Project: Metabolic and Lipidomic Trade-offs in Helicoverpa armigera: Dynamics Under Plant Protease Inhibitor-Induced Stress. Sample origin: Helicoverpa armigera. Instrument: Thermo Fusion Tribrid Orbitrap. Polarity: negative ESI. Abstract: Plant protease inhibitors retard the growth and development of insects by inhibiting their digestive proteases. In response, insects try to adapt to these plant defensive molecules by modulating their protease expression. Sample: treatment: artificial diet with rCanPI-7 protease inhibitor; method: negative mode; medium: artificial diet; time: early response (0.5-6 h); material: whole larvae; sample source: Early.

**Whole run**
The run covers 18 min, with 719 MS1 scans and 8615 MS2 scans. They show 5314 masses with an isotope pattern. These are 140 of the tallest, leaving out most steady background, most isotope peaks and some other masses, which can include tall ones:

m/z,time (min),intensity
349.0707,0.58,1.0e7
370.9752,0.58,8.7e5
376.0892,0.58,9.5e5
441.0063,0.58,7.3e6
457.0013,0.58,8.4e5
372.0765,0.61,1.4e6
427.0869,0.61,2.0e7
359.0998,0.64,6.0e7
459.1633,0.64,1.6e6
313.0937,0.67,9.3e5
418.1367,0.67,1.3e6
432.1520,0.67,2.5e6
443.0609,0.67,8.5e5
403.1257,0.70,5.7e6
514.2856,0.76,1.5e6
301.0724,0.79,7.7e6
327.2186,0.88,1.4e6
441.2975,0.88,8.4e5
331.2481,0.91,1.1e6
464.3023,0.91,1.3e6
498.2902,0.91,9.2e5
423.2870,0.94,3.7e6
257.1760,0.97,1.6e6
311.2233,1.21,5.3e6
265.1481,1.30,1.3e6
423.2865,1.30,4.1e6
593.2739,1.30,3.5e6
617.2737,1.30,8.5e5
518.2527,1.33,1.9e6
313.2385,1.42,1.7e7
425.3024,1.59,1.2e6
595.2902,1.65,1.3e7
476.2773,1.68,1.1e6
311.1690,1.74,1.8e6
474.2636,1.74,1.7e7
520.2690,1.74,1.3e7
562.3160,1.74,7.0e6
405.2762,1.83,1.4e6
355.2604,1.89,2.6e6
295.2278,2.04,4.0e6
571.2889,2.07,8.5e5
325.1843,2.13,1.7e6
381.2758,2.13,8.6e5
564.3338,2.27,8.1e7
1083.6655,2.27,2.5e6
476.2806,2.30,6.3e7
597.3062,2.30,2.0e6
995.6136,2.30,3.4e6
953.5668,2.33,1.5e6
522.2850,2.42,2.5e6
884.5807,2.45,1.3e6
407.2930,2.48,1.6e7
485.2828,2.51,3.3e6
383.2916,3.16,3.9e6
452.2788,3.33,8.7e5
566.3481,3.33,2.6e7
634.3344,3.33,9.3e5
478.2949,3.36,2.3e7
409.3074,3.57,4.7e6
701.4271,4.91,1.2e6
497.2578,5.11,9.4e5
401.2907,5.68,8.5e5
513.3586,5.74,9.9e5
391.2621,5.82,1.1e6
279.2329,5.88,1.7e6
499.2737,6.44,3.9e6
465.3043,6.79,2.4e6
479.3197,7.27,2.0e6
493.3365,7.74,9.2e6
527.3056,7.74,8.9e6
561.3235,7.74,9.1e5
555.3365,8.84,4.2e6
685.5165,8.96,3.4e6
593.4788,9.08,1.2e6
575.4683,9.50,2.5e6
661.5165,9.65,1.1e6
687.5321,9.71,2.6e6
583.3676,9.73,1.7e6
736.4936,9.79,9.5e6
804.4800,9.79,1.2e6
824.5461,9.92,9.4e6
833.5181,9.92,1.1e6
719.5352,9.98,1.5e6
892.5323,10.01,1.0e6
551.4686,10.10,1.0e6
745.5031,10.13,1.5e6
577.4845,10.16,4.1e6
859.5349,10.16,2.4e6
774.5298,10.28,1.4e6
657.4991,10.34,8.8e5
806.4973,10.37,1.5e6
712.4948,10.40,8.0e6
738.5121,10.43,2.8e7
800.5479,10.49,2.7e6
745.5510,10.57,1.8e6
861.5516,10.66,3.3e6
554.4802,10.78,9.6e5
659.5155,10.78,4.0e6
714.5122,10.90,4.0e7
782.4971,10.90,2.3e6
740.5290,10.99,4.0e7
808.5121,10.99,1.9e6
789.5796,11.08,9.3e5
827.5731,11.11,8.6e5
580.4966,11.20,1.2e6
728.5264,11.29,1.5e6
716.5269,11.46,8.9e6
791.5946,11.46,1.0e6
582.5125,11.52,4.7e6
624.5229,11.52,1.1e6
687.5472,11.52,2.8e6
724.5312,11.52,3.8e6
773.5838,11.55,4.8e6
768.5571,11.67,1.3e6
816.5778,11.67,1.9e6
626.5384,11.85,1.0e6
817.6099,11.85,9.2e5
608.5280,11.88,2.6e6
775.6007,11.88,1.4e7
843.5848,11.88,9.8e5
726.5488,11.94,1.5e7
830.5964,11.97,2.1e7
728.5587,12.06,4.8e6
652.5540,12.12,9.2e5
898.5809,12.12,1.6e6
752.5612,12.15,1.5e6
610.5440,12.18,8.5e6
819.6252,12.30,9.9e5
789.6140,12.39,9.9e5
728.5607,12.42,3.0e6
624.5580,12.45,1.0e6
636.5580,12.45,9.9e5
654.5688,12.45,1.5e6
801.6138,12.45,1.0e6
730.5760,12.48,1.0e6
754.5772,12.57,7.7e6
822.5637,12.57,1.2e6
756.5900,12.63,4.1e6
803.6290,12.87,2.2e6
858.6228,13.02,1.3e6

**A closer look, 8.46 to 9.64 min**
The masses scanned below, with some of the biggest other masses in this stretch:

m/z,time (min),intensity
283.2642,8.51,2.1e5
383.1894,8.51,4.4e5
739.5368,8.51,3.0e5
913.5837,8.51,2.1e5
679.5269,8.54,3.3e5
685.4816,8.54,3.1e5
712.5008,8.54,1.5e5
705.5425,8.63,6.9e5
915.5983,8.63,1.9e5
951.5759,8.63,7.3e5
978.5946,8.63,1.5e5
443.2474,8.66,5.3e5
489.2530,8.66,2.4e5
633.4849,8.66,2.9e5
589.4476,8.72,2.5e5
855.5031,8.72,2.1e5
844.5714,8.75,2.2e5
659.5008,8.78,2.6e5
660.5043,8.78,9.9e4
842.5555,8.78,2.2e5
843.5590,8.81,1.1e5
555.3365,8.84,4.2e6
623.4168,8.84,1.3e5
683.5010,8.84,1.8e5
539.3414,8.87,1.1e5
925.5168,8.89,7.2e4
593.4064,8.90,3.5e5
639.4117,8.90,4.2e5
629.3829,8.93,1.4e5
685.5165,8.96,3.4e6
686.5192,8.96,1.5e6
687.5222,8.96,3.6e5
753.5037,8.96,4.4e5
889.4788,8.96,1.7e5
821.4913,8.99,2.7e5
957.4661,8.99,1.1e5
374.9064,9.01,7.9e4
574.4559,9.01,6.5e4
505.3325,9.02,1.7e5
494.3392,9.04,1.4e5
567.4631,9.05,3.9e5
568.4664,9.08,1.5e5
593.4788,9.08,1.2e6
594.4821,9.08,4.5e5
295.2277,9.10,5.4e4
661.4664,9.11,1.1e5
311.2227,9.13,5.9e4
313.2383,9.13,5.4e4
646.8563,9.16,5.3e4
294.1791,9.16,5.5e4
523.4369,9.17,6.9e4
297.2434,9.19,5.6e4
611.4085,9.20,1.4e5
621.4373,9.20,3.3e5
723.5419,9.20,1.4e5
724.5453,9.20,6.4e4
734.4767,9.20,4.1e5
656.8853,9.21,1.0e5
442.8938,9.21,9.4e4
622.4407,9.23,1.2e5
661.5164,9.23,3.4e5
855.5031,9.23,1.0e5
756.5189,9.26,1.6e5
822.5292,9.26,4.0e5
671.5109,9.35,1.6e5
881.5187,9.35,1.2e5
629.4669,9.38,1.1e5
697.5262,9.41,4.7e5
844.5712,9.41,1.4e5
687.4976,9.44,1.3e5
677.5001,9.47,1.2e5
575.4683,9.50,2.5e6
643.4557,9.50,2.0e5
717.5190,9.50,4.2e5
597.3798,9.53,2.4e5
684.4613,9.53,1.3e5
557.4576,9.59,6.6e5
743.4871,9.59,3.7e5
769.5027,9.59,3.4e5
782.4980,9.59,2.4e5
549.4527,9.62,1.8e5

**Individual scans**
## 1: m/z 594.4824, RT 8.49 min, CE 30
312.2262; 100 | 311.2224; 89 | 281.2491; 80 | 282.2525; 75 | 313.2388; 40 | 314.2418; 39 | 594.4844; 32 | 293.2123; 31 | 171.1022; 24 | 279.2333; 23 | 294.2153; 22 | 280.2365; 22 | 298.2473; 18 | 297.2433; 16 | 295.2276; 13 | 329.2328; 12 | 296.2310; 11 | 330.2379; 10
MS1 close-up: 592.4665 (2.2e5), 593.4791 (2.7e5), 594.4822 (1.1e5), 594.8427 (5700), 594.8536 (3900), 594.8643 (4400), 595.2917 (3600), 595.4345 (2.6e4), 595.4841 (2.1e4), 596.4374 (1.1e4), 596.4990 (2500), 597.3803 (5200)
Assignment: Likely formula C36H66O6 ([M-H]-, ion C36H65O6-). What was isolated is the M+1 isotope of that ion.

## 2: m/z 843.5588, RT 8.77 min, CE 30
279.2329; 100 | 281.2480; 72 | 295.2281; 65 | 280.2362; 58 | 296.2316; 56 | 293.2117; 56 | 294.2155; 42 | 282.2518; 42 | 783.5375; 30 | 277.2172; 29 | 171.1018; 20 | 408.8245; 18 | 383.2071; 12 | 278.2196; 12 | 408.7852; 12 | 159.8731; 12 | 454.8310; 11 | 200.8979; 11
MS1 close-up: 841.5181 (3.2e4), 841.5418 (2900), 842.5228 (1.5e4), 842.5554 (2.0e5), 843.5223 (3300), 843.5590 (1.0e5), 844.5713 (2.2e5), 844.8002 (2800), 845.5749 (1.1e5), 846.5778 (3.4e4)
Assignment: Likely the lipid PC 36:4;O (C44H80NO9P, [M+HCOO]-). What was isolated is the M+1 isotope of that ion.

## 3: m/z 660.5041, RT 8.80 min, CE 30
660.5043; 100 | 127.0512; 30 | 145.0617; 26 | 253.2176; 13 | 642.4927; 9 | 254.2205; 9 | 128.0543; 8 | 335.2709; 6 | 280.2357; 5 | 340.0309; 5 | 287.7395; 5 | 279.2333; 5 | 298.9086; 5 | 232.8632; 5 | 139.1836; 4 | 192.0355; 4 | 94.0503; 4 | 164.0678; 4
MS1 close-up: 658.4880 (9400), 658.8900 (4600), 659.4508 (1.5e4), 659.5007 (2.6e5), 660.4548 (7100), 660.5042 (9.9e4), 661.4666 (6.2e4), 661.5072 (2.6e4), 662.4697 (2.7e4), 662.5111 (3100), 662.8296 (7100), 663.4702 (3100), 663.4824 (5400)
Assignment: Likely formula C39H68N2O6 ([M-H]-, ion C39H67N2O6-). What was isolated is the M+1 isotope of that ion.

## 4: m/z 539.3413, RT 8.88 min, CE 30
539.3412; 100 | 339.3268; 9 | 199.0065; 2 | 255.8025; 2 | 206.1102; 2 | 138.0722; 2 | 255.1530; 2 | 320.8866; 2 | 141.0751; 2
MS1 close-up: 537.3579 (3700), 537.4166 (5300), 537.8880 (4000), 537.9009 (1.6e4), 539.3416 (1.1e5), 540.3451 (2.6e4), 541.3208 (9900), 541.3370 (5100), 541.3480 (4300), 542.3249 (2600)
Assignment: Tentative composition C30H51O6S-. A better scan would help confirm this.

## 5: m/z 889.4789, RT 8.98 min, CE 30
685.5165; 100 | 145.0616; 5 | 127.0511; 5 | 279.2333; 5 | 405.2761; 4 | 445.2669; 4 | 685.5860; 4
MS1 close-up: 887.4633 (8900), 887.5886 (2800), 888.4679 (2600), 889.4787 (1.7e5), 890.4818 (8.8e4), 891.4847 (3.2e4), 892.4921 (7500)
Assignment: No confident match or formula.

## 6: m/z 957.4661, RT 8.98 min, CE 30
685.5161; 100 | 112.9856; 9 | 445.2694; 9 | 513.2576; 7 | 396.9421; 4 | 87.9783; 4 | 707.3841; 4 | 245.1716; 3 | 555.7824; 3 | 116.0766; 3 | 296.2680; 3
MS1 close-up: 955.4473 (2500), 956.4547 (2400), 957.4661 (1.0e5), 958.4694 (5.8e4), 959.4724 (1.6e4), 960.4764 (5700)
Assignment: Tentative composition C45H80ClO15P2-. Another ion of the same compound would help confirm this.

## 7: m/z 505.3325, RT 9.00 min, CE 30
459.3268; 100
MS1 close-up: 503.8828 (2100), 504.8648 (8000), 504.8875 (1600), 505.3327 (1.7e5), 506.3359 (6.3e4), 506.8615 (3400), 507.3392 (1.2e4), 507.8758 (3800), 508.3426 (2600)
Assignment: Tentative formulas, best first: C33H45O4- 0.61. Precursor loses CH2O2 to 459.3268.

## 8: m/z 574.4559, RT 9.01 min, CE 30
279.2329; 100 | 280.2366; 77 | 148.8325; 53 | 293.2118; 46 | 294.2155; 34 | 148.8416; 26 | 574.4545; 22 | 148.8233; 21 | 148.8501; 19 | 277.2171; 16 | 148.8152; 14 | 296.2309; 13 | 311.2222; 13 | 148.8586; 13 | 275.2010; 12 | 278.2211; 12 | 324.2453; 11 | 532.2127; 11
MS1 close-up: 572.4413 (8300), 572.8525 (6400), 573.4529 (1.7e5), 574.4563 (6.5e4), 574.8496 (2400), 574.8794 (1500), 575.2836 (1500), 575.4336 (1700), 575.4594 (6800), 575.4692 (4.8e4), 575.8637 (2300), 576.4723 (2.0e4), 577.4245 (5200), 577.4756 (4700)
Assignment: Composition C36H61O5-; not identified further. What was isolated is the M+1 isotope of that ion.

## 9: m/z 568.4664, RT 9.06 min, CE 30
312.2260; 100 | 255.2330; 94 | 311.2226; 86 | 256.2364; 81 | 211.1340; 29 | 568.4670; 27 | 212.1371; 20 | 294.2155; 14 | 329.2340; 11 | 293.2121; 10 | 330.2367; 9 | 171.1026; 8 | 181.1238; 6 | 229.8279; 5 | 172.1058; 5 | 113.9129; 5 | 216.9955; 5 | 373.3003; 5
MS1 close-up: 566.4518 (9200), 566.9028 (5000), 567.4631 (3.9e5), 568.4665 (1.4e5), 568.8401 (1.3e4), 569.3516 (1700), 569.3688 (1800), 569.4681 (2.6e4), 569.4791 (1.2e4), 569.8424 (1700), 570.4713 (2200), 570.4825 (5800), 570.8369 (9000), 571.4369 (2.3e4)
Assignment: Composition C34H63O6-; not identified further. What was isolated is the M+1 isotope of that ion.

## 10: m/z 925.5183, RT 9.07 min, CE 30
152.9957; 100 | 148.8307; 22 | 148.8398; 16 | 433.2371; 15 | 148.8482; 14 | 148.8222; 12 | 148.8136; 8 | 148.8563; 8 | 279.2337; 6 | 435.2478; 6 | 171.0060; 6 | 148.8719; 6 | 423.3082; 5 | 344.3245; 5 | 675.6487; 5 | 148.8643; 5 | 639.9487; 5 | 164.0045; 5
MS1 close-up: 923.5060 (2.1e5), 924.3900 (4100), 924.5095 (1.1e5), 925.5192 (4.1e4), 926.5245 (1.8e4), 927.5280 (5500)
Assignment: Likely formula C45H84O15P2 ([M-H]-, ion C45H83O15P2-). A better scan would help confirm this.
Structure candidates for C45H84O15P2 [M-H]-, most likely first: CCCCCC=CCC=CCCCCCCCC(=O)OCC(O)COP(=O)(O)OCC(O)COP(=O)(O)OCC(O)COC(=O)CCCCCCCCCC=CCCCCCC, p=0.25; CCCCCC=CCC=CCCCCCCCCCC(=O)OCC(O)COP(=O)(O)OCC(O)COP(=O)(O)OCC(O)COC(=O)CCCCCCCC=CCCCCCC, p=0.04; not listed, p=0.71

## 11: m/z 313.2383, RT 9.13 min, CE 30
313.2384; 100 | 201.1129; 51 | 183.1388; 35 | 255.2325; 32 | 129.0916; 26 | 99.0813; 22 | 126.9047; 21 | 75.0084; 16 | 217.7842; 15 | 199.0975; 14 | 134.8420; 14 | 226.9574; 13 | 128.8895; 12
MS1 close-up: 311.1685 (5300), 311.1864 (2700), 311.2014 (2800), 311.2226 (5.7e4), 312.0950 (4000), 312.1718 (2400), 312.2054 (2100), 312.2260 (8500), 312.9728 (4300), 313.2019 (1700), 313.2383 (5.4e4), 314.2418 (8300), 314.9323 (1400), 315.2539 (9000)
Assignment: Likely formula C18H34O4 ([M-H]-, ion C18H33O4-).

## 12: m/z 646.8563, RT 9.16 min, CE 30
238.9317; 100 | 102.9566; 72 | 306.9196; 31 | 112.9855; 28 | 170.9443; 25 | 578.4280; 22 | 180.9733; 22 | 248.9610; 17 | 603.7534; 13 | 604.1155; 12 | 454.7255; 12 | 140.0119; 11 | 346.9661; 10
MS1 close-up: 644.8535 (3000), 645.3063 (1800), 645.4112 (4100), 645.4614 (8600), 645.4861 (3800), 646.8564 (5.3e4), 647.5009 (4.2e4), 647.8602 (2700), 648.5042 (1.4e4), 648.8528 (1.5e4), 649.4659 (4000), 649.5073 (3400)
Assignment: Likely inorganic or metal-containing ion.

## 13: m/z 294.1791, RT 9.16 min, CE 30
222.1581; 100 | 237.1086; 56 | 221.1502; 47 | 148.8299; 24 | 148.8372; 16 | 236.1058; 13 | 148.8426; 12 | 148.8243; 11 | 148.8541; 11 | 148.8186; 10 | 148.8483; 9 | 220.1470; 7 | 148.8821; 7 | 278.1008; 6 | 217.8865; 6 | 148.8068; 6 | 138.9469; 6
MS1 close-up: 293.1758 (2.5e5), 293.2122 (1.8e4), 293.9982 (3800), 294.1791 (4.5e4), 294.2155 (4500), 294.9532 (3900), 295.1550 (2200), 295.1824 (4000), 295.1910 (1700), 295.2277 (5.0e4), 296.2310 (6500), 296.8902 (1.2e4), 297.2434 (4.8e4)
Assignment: Composition C17H25O4-; not identified further. What was isolated is the M+1 isotope of that ion.

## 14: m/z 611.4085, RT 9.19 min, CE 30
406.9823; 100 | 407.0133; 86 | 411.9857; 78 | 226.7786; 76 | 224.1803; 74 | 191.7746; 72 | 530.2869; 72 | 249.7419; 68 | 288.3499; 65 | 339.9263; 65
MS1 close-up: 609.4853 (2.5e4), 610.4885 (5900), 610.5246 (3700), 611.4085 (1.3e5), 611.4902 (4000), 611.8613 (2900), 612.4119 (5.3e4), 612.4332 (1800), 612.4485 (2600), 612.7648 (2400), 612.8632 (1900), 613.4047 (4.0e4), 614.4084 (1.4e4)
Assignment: Tentative composition C35H60ClO6-. Much of the strong signal is not assigned to this ion.

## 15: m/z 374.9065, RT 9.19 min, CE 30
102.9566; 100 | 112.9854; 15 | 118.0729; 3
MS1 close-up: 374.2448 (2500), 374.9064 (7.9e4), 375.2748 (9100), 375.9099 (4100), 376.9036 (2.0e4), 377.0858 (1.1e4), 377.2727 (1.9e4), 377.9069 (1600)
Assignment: Probably not a sample metabolite as such: salt cluster ion, C5H5O10ClNa5-.

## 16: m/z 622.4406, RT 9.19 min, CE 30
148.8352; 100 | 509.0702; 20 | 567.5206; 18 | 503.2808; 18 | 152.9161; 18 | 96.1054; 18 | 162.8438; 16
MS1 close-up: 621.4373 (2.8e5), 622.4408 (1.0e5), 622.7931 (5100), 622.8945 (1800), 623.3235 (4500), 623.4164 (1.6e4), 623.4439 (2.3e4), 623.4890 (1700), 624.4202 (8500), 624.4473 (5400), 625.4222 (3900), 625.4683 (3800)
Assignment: Tentative composition C36H61O8-. What was isolated is the M+1 isotope of that ion.

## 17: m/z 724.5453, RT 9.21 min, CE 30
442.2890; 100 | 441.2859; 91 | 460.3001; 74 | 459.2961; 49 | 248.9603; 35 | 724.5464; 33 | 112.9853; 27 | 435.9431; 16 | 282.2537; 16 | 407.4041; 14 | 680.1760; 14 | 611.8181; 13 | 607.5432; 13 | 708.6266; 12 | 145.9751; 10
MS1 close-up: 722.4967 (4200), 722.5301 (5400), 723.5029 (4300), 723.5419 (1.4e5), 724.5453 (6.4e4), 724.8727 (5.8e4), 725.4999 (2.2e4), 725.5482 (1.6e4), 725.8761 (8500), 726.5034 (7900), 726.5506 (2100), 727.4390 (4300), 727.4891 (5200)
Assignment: Tentative composition C42H75O9-. What was isolated is the M+1 isotope of that ion.

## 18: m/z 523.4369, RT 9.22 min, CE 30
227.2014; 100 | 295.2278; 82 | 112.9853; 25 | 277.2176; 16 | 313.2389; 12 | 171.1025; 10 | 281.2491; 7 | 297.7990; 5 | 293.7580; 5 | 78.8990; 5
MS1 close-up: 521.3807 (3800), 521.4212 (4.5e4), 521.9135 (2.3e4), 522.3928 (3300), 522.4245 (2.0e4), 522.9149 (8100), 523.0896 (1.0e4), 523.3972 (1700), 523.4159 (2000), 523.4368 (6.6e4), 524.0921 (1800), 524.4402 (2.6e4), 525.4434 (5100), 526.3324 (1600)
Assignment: Tentative composition C32H59O5-.

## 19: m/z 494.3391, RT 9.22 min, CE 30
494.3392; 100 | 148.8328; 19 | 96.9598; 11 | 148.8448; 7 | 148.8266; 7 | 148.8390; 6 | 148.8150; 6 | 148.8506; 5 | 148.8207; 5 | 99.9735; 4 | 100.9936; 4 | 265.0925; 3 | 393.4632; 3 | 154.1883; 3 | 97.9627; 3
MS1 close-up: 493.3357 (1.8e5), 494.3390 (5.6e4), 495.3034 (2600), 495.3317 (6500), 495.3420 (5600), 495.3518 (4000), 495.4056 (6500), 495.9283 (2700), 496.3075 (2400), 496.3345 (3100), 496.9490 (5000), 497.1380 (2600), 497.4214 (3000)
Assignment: Tentative composition C29H49O4S-. What was isolated is the M+1 isotope of that ion.

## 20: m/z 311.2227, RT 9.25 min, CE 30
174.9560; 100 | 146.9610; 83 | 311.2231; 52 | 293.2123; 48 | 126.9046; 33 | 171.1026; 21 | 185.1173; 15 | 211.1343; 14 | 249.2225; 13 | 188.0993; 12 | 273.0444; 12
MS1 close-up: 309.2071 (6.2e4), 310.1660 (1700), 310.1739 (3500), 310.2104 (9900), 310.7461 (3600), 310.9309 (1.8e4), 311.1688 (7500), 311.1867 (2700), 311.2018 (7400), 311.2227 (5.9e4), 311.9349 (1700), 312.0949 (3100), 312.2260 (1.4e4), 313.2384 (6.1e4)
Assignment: Assigned ions: 293.2123 C18H29O3-, 249.2225 C17H29O-, 211.1343 C12H19O3-, 185.1173 C10H17O3-, 171.1026 C9H15O3-. Tentative composition C18H31O4-.

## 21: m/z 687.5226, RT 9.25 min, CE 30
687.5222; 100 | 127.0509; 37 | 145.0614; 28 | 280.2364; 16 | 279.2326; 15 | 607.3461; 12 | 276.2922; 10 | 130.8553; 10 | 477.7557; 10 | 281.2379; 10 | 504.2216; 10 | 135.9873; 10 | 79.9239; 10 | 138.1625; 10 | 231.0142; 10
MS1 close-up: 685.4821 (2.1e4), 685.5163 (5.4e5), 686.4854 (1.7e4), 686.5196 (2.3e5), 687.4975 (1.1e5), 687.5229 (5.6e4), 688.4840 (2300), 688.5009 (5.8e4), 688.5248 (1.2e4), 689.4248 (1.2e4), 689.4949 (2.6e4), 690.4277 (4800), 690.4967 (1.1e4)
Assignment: Tentative composition C41H69N2O6-. What was isolated is the M+2 isotope of that ion. The spectrum may be mixed.

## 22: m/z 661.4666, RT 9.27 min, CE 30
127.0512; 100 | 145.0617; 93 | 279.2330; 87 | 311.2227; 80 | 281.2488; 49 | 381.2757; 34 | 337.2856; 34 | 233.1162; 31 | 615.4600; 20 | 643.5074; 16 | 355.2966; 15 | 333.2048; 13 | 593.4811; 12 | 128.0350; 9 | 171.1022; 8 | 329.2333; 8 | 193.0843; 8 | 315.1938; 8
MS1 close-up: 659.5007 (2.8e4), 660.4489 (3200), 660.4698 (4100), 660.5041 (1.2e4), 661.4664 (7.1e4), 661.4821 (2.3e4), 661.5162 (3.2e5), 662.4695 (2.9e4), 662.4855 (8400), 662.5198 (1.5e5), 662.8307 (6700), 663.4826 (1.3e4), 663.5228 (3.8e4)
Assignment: Composition C37H66NaO8-; not identified further. Another ion of the same compound would help confirm this. The spectrum may be mixed.

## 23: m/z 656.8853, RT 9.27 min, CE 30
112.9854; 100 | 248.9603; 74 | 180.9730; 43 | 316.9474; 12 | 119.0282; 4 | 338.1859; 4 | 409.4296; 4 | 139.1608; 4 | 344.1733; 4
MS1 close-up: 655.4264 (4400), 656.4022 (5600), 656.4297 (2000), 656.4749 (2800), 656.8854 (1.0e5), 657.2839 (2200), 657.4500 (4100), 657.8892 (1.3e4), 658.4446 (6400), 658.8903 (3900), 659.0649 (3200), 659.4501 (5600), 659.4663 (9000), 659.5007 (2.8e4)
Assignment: Likely inorganic or metal-containing ion.

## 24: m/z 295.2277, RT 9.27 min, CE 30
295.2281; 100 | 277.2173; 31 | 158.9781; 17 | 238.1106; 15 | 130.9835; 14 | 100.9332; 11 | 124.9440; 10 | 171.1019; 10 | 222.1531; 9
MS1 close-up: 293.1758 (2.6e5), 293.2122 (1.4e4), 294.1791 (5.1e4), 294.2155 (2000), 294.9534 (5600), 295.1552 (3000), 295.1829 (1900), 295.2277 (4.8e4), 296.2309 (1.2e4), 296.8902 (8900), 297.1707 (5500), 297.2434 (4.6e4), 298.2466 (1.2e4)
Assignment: Assigned ions: 277.2173 C18H29O2-, 171.1019 C9H15O3-. Composition C18H31O3-; not identified further. May be an in-source fragment.

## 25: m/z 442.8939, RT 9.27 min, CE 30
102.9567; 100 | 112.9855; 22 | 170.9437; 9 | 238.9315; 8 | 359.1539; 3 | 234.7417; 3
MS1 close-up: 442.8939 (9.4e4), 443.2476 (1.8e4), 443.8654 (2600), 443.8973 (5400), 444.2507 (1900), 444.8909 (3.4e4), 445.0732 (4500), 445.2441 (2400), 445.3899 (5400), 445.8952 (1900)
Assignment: Likely inorganic or metal-containing ion.

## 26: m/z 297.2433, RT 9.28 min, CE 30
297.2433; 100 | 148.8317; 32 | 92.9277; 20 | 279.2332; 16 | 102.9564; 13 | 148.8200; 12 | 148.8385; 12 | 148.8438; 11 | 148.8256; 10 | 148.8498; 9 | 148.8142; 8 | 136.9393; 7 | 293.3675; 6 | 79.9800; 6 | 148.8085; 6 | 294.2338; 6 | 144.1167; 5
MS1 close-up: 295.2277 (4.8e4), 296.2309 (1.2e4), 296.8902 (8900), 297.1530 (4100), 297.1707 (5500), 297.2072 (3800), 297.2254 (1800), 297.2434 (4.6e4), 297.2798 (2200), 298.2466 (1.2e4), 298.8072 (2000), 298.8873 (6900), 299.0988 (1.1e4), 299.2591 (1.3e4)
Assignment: Composition C18H33O3-; not identified further. A better scan would help confirm this.

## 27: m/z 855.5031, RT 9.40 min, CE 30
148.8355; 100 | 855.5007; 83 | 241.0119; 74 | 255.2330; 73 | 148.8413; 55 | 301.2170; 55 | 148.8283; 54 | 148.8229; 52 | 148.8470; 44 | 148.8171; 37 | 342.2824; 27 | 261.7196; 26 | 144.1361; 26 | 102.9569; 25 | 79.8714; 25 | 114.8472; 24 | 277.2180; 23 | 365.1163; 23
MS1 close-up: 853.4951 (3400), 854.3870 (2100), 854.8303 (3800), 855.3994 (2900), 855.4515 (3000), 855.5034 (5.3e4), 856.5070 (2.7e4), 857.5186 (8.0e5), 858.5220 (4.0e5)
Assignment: Fragments are those of a phosphatidylinositol. Mass fits PI 16:0_20:5, C45H77O13P, as [M-H]-.

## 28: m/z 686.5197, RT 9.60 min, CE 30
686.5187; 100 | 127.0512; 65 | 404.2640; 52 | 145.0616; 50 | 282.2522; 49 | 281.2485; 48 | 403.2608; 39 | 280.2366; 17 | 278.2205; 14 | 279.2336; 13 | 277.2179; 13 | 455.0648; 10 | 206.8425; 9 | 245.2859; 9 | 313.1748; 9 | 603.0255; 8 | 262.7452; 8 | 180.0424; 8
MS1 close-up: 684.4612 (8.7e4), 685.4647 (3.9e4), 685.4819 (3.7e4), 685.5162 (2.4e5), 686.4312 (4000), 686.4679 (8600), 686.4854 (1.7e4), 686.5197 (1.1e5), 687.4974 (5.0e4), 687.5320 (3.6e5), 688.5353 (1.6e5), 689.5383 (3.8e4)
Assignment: Tentative composition C41H69N2O6-. What was isolated is the M+1 isotope of that ion.

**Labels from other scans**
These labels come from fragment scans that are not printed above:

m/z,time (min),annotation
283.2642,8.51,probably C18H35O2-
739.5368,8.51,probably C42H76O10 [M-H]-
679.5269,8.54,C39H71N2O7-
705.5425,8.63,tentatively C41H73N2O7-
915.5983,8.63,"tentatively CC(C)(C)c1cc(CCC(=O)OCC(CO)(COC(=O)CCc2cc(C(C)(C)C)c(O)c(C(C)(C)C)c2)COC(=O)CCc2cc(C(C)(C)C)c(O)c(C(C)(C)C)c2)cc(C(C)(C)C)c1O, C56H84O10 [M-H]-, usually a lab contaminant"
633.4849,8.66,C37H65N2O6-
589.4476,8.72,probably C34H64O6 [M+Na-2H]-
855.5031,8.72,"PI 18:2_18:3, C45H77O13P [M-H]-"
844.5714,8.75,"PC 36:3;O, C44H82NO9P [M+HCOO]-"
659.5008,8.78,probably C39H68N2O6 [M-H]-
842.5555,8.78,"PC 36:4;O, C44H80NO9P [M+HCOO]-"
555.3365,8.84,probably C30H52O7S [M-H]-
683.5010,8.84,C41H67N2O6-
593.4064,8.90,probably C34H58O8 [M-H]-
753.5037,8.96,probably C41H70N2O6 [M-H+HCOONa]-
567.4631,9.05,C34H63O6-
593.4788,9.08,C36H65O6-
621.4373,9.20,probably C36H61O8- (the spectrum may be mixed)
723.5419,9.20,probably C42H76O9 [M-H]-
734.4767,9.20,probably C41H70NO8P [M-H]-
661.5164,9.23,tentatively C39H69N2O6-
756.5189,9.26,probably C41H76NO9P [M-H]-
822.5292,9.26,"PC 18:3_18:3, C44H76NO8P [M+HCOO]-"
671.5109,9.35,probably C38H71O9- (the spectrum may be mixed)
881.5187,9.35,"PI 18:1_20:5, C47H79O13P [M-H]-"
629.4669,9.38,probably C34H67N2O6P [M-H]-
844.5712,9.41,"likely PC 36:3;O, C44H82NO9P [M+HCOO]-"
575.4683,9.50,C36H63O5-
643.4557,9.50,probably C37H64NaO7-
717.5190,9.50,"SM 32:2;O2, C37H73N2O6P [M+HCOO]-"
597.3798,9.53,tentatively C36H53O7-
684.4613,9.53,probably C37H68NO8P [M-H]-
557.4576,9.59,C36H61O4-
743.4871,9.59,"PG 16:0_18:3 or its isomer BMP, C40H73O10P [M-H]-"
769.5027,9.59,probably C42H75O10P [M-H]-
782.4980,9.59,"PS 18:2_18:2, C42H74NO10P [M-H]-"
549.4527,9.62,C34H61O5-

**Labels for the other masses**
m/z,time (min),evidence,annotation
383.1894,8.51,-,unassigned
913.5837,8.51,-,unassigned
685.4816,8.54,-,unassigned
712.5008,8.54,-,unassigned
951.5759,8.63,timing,"probably [M+Cl]- of the molecule that gives 915.5983 (C56H84O10), usually a lab contaminant"
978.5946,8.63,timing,"probably [M+NO3]- of the molecule that gives 915.5983 (C56H84O10), usually a lab contaminant"
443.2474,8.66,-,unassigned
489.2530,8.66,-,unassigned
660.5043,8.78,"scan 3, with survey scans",probably an isotope peak of 659.5008
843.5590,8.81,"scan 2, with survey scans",probably an isotope peak of 842.5555
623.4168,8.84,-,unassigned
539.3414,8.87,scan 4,tentatively C30H51O6S-
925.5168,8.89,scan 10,probably C45H84O15P2 [M-H]-
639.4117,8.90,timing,probably [M+HCOO]- of the molecule that gives 593.4064 (C34H58O8)
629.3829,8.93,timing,probably [M+Cl]- of the molecule that gives 593.4064 (C34H58O8)
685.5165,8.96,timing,probably [M-H]- of the molecule that gives 753.5037 (C41H70N2O6)
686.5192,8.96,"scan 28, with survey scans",probably an isotope peak of 685.5165
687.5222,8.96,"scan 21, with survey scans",probably an isotope peak of 685.5165
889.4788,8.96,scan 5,unassigned
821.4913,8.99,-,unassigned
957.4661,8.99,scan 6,tentatively C45H80ClO15P2-
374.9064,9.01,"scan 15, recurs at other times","probably a salt cluster ion (perhaps background, or a peak's tail)"
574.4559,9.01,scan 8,perhaps an isotope peak of C36H61O5-
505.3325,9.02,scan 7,unassigned
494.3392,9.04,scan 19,perhaps an isotope peak of C29H49O4S-
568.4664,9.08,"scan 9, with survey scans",probably an isotope peak of 567.4631
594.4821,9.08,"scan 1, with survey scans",probably an isotope peak of 593.4788
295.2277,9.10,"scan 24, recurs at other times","probably C18H31O3- (perhaps background, or a peak's tail)"
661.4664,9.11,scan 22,probably C37H66NaO8- (the spectrum may be mixed)
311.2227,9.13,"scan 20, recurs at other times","tentatively C18H31O4- (perhaps background, or a peak's tail)"
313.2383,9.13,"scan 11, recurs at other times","probably C18H34O4 [M-H]- (perhaps background, or a peak's tail)"
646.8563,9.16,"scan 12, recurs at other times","probably an inorganic or metal-containing ion (perhaps background, or a peak's tail)"
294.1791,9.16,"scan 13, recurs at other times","perhaps an isotope peak of C17H25O4- (perhaps background, or a peak's tail)"
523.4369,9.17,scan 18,tentatively C32H59O5-
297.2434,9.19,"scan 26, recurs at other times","probably C18H33O3- (perhaps background, or a peak's tail)"
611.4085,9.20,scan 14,tentatively C35H60ClO6- (the spectrum may be mixed)
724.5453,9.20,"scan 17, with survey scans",probably an isotope peak of 723.5419
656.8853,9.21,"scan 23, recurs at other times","probably an inorganic or metal-containing ion (perhaps background, or a peak's tail)"
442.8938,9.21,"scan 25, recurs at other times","probably an inorganic or metal-containing ion (perhaps background, or a peak's tail)"
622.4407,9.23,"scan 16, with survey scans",probably an isotope peak of 621.4373
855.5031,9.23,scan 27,"PI 16:0_20:5, C45H77O13P [M-H]-"
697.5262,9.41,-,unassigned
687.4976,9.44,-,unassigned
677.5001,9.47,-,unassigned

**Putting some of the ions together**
- At 8.63 min, 3 masses probably come from one molecule, tentatively CC(C)(C)c1cc(CCC(=O)OCC(CO)(COC(=O)CCc2cc(C(C)(C)C)c(O)c(C(C)(C)C)c2)COC(=O)CCc2cc(C(C)(C)C)c(O)c(C(C)(C)C)c2)cc(C(C)(C)C)c1O (C56H84O10), usually a lab contaminant: 915.5983 [M-H]-, 951.5759 [M+Cl]- and 978.5946 [M+NO3]-.
- At 8.90 min, 3 masses probably come from one molecule, C34H58O8: 593.4064 [M-H]-, 639.4117 [M+HCOO]- and 629.3829 [M+Cl]-.
- At 8.96 min, 2 masses probably come from one molecule, C41H70N2O6: 753.5037 [M-H+HCOONa]- and 685.5165 [M-H]-.